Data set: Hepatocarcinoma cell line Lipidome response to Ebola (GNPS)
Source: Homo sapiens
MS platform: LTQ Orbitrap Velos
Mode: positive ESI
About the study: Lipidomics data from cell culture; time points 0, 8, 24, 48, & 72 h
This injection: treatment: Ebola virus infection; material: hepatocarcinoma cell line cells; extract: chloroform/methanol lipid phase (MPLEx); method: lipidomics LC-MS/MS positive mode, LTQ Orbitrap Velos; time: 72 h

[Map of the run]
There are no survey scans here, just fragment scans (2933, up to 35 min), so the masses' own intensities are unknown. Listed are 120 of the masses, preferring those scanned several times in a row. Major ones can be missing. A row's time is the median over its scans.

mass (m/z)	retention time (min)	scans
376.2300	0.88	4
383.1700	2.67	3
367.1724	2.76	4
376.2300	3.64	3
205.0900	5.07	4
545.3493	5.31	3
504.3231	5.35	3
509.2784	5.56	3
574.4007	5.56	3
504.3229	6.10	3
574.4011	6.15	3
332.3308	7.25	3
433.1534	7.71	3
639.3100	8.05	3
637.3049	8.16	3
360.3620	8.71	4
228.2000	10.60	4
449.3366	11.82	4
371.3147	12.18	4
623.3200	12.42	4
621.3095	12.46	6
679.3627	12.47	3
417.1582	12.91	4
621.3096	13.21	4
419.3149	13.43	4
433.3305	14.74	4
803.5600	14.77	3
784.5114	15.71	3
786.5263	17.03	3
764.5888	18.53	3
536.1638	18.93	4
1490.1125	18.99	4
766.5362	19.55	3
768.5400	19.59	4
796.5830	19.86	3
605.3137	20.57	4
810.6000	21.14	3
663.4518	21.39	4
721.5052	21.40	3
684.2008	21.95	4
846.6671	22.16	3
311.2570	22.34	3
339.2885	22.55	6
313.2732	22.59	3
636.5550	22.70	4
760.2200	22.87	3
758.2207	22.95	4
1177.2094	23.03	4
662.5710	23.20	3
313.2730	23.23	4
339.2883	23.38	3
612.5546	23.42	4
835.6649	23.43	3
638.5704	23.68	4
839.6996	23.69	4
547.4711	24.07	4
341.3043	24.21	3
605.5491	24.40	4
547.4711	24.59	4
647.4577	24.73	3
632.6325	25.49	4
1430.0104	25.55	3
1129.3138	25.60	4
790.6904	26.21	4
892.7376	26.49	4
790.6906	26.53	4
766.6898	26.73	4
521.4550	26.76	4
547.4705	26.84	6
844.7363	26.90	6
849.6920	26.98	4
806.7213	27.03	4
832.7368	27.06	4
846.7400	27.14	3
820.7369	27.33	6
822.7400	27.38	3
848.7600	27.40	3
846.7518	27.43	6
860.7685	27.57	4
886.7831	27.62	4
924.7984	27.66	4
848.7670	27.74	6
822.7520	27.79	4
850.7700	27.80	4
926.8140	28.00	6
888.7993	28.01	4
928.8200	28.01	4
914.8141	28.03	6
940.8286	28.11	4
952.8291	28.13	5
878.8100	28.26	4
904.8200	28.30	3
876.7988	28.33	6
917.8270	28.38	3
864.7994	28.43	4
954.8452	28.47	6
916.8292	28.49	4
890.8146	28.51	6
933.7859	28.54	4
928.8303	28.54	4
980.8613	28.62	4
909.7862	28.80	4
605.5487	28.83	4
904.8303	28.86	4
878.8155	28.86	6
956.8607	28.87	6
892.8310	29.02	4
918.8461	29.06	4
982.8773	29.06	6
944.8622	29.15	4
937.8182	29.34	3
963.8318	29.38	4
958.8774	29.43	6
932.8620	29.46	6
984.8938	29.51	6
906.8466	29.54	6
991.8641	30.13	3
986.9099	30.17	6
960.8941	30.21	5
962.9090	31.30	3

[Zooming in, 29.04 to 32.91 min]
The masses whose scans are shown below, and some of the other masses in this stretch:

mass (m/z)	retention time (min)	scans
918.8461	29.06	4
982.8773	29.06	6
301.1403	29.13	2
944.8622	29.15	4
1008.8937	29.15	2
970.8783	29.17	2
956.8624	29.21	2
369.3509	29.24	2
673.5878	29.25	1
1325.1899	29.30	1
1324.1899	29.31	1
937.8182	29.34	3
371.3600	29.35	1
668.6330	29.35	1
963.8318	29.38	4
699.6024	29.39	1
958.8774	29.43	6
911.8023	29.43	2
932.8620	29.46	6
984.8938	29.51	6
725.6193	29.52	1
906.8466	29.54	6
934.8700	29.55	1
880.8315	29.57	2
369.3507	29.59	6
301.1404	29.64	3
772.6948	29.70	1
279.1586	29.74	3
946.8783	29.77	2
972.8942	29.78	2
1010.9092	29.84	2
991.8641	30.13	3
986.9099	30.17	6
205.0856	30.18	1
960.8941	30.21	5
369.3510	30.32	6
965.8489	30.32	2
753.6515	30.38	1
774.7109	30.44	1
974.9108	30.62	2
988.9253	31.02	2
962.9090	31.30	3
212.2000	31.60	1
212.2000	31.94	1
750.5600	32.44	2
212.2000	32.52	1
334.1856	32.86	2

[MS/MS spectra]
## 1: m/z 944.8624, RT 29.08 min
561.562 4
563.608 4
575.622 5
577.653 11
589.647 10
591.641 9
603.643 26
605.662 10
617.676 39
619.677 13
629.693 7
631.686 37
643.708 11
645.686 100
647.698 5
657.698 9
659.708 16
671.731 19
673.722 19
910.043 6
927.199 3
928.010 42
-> Best ion formula, uncertain: C60H114NO6+. A better scan would help confirm this.

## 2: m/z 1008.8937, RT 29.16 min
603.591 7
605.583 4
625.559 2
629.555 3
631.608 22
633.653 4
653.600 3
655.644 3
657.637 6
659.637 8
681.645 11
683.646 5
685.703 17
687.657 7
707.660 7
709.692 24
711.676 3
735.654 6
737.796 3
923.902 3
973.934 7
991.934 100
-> Best ion formula, uncertain: C65H118NO6+. Some main peaks are unassigned, so the spectrum may be mixed.

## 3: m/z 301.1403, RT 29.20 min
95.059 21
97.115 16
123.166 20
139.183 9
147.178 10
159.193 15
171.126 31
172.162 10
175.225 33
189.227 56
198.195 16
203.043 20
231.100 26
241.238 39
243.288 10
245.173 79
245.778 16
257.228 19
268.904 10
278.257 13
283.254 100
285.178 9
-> Composition C16H22NaO4+; not identified further. Another ion of the same compound would help confirm this. Some main peaks are unassigned, so the spectrum may be mixed.

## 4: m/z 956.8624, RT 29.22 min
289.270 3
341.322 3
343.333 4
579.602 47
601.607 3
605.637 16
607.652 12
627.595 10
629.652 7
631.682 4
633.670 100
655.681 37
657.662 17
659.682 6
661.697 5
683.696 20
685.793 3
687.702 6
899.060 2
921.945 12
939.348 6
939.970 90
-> Best ion formula, uncertain: C61H114NO6+.

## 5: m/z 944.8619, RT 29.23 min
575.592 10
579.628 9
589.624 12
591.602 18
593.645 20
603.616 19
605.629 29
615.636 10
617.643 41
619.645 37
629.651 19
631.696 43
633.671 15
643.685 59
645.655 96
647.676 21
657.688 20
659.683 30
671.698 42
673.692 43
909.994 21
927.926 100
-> Best ion formula, uncertain: C60H114NO6+.

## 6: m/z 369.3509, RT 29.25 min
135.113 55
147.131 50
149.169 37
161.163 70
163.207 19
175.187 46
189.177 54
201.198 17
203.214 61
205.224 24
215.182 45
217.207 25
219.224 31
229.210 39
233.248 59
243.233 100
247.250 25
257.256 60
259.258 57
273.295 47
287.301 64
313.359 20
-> Best ion formula, uncertain: C27H45+. A better scan would help confirm this. Some main peaks are unassigned, so the spectrum may be mixed.

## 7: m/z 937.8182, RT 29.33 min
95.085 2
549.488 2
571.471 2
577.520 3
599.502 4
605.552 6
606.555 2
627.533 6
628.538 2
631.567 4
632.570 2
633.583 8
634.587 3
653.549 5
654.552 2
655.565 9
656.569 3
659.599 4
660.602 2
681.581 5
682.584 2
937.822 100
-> Likely formula C59H110O6 ([M+Na]+, ion C59H110NaO6+). Likely class: Glycerolipids.
Assigned peaks: m/z 937.822 C59H110NaO6+ precursor; m/z 681.581 C43H78NaO4+; m/z 659.599 C43H79O4+; m/z 653.549 C41H74NaO4+; m/z 633.583 C41H77O4+; m/z 631.567 C41H75O4+; m/z 605.552 C39H73O4+; m/z 577.520 C37H69O4+; m/z 549.488 C35H65O4+; m/z 95.085 C7H11+

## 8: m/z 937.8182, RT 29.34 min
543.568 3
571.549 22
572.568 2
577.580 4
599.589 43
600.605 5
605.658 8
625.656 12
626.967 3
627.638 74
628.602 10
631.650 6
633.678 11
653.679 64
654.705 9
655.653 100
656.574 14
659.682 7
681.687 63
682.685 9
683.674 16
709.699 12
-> Composition C59H110NaO6+; not identified further. A better scan would help confirm this.

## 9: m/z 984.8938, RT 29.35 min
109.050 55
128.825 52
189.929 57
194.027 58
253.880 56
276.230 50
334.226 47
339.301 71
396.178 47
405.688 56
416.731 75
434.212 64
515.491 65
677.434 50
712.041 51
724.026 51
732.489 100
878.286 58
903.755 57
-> Best ion formula, uncertain: C63H118NO6+.

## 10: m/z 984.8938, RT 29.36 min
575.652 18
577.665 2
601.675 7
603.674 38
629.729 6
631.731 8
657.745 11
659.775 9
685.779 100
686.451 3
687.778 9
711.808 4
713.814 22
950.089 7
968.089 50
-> Best ion formula, uncertain: C63H118NO6+.

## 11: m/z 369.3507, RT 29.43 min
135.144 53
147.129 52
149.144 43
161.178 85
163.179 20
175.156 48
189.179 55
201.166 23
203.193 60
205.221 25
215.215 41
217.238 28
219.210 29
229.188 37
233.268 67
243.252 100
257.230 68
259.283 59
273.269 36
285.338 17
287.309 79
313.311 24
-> Best ion formula, uncertain: C27H45+. A better scan would help confirm this. Some main peaks are unassigned, so the spectrum may be mixed.

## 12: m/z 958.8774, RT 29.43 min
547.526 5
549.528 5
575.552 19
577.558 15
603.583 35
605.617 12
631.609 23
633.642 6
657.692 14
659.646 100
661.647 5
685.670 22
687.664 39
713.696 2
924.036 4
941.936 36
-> Best ion formula, uncertain: C61H116NO6+.

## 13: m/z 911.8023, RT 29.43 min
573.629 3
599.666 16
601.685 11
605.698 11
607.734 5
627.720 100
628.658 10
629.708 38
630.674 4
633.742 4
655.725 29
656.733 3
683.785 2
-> Composition C57H108NaO6+; not identified further. A better scan would help confirm this.

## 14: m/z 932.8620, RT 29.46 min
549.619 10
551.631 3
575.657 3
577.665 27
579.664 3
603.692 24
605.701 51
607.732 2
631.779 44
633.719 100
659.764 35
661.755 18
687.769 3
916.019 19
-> Best ion formula, uncertain: C59H114NO6+.

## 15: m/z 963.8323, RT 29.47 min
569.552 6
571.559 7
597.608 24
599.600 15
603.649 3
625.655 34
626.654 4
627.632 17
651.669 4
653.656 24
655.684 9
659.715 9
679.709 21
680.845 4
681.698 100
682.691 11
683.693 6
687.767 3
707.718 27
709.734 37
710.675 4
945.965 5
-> Best ion formula, uncertain: C61H112NaO6+. A better scan would help confirm this.

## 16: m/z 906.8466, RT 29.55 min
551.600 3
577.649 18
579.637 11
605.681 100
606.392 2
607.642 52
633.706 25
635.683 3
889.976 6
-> Composition C57H112NO6+; not identified further. A better scan would help confirm this.

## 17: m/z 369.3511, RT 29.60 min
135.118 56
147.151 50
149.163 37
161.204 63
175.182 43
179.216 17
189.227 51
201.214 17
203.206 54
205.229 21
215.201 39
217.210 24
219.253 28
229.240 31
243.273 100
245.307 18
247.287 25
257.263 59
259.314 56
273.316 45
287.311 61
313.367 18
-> Composition C27H45+; not identified further. A better scan would help confirm this. Some main peaks are unassigned, so the spectrum may be mixed.

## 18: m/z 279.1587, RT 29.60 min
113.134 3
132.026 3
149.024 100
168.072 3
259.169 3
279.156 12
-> Likely formula C16H22O4 ([M+H]+, ion C16H23O4+). Likely class: Benzene and substituted derivatives.
Structure candidates for C16H22O4 [M+H]+, most likely first: 0.27 Dibutyl phthalate, CCCCOC(=O)c1ccccc1C(=O)OCCCC; 0.08 Diisobutyl phthalate, CC(C)COC(=O)c1ccccc1C(=O)OCC(C)C; 0.06 Octyl hydrogen phthalate, CCCCCCCCOC(=O)c1ccccc1C(=O)O; 0.59 not listed
Assigned peaks: m/z 279.156 C16H23O4+ precursor; m/z 149.024 C8H5O3+

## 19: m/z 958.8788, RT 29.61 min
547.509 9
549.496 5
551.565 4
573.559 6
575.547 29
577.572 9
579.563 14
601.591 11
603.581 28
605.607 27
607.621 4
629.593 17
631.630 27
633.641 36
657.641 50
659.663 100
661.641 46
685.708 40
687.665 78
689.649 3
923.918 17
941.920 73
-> Best ion formula, uncertain: C61H116NO6+.

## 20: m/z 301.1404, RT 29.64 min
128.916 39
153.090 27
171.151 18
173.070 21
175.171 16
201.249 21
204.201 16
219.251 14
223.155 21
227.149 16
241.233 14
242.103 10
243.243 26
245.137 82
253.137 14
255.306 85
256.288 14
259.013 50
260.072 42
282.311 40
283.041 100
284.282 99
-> Best ion formula, uncertain: C16H22NaO4+. A better scan would help confirm this. Some main peaks are unassigned, so the spectrum may be mixed.

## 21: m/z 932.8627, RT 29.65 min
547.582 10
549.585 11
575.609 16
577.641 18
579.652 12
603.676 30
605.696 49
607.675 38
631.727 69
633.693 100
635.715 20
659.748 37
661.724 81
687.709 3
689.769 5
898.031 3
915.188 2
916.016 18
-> Likely formula C59H110O6 ([M+NH4]+, ion C59H114NO6+).
Assigned peaks: m/z 661.724 C46H93O+; m/z 633.693 C44H89O+; m/z 607.675 C42H87O+; m/z 605.696 C43H89+; m/z 547.582 C38H75O+

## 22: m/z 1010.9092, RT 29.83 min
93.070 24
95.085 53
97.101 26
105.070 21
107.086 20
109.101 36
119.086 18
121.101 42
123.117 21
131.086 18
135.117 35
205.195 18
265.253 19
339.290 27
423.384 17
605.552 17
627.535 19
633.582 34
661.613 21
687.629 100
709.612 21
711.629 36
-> [M+NH4]+ of TG 62:5, C65H116O6 (rule-based lipid annotation).
Assigned peaks: m/z 711.629 C47H83O4+; m/z 709.612 C47H81O4+; m/z 687.629 C45H83O4+; m/z 661.613 C43H81O4+; m/z 633.582 C41H77O4+; m/z 627.535 C41H71O4+; m/z 605.552 C39H73O4+; m/z 423.384 C27H51O3+; m/z 339.290 C21H39O3+; m/z 265.253 C18H33O+; m/z 205.195 C15H25+; m/z 135.117 C10H15+; m/z 131.086 C10H11+; m/z 123.117 C9H15+; m/z 121.101 C9H13+; m/z 119.086 C9H11+; m/z 109.101 C8H13+; m/z 107.086 C8H11+; m/z 105.070 C8H9+; m/z 97.101 C7H13+; m/z 95.085 C7H11+; m/z 93.070 C7H9+

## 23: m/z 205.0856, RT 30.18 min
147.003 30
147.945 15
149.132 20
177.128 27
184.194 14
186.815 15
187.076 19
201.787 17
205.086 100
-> Best ion formula, uncertain: C12H13O3+. A better scan would help confirm this.

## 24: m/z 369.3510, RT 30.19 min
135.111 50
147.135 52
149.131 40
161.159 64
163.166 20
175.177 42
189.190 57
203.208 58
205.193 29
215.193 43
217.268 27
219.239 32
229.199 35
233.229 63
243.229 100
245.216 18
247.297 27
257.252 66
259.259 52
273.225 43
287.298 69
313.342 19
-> Composition C27H45+; not identified further. A better scan would help confirm this. Some main peaks are unassigned, so the spectrum may be mixed.

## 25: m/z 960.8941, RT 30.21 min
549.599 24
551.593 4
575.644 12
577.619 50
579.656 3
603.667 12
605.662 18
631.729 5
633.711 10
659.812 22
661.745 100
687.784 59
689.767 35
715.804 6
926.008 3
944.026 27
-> Best ion formula, uncertain: C61H118NO6+.

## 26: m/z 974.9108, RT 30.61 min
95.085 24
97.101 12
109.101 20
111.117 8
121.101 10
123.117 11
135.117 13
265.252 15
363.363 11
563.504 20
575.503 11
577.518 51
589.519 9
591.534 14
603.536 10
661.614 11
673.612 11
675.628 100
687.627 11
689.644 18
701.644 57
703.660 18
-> [M+NH4]+ of TG 59:2, C62H116O6 (rule-based lipid annotation).
Assigned peaks: m/z 703.660 C46H87O4+; m/z 701.644 C46H85O4+; m/z 689.644 C45H85O4+; m/z 687.627 C45H83O4+; m/z 675.628 C44H83O4+; m/z 673.612 C44H81O4+; m/z 661.614 C43H81O4+; m/z 603.536 C39H71O4+; m/z 591.534 C38H71O4+; m/z 589.519 C38H69O4+; m/z 577.518 C37H69O4+; m/z 575.503 C37H67O4+; m/z 563.504 C36H67O4+; m/z 363.363 C25H47O+; m/z 265.252 C18H33O+; m/z 135.117 C10H15+; m/z 123.117 C9H15+; m/z 121.101 C9H13+; m/z 111.117 C8H15+; m/z 109.101 C8H13+; m/z 97.101 C7H13+; m/z 95.085 C7H11+

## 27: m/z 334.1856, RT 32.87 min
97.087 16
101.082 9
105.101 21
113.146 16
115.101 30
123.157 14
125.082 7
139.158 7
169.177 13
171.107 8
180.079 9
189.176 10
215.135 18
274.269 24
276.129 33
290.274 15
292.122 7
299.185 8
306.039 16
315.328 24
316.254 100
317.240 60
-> By mass alone: 125.082 C5H9N4+, 101.082 C3H9N4+. No formula scored well. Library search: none.

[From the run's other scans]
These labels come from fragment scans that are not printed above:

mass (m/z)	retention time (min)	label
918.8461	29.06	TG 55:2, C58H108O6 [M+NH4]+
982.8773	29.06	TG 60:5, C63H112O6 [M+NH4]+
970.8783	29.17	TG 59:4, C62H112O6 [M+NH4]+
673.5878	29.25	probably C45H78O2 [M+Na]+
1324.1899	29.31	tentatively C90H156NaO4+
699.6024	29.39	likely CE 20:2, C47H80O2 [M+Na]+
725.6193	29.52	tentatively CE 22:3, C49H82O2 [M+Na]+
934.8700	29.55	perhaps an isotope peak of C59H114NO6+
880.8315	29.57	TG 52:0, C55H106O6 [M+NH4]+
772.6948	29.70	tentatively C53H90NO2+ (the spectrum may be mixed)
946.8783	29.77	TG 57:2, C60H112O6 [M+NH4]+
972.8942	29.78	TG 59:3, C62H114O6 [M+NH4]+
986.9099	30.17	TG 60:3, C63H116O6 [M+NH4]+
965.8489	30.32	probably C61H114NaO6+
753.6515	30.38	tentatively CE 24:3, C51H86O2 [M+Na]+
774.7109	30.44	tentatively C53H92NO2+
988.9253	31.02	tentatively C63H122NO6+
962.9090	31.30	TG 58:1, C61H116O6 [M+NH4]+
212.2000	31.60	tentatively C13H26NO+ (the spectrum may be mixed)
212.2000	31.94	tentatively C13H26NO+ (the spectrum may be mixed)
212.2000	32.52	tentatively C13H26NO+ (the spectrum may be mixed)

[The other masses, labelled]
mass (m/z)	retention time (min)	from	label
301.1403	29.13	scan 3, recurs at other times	probably C16H22NaO4+ (the spectrum may be mixed) (perhaps background, or a peak's tail)
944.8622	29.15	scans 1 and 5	tentatively C60H114NO6+
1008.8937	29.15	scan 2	tentatively C65H118NO6+ (the spectrum may be mixed)
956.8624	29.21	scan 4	tentatively C61H114NO6+
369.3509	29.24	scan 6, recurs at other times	tentatively C27H45+ (the spectrum may be mixed) (perhaps background, or a peak's tail)
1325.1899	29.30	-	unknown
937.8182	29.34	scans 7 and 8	probably C59H110O6 [M+Na]+
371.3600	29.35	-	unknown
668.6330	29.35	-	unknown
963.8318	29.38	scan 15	tentatively C61H112NaO6+
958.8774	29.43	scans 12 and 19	tentatively C61H116NO6+
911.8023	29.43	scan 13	probably C57H108NaO6+
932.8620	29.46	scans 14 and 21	probably C59H110O6 [M+NH4]+
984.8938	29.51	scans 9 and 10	tentatively C63H118NO6+
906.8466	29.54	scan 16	probably C57H112NO6+
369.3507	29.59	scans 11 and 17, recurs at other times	tentatively C27H45+ (the spectrum may be mixed) (perhaps background, or a peak's tail)
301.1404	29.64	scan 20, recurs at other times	tentatively C16H22NaO4+ (the spectrum may be mixed) (perhaps background, or a peak's tail)
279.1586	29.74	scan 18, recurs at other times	probably C16H22O4 [M+H]+ (perhaps background, or a peak's tail)
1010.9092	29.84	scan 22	TG 62:5, C65H116O6 [M+NH4]+
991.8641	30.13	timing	probably [M+Na]+ of the molecule that gives 986.9099 (TG 60:3)
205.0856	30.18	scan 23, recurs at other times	tentatively C12H13O3+ (perhaps background, or a peak's tail)
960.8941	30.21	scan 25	tentatively C61H118NO6+
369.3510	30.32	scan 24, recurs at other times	probably C27H45+ (the spectrum may be mixed) (perhaps background, or a peak's tail)
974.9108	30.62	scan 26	TG 59:2, C62H116O6 [M+NH4]+
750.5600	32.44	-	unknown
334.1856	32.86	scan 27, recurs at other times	unknown (perhaps background, or a peak's tail)

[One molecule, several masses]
- At 30.17 min, 2 masses probably come from one molecule, TG 60:3 (C63H116O6): 986.9099 [M+NH4]+ and 991.8641 [M+Na]+.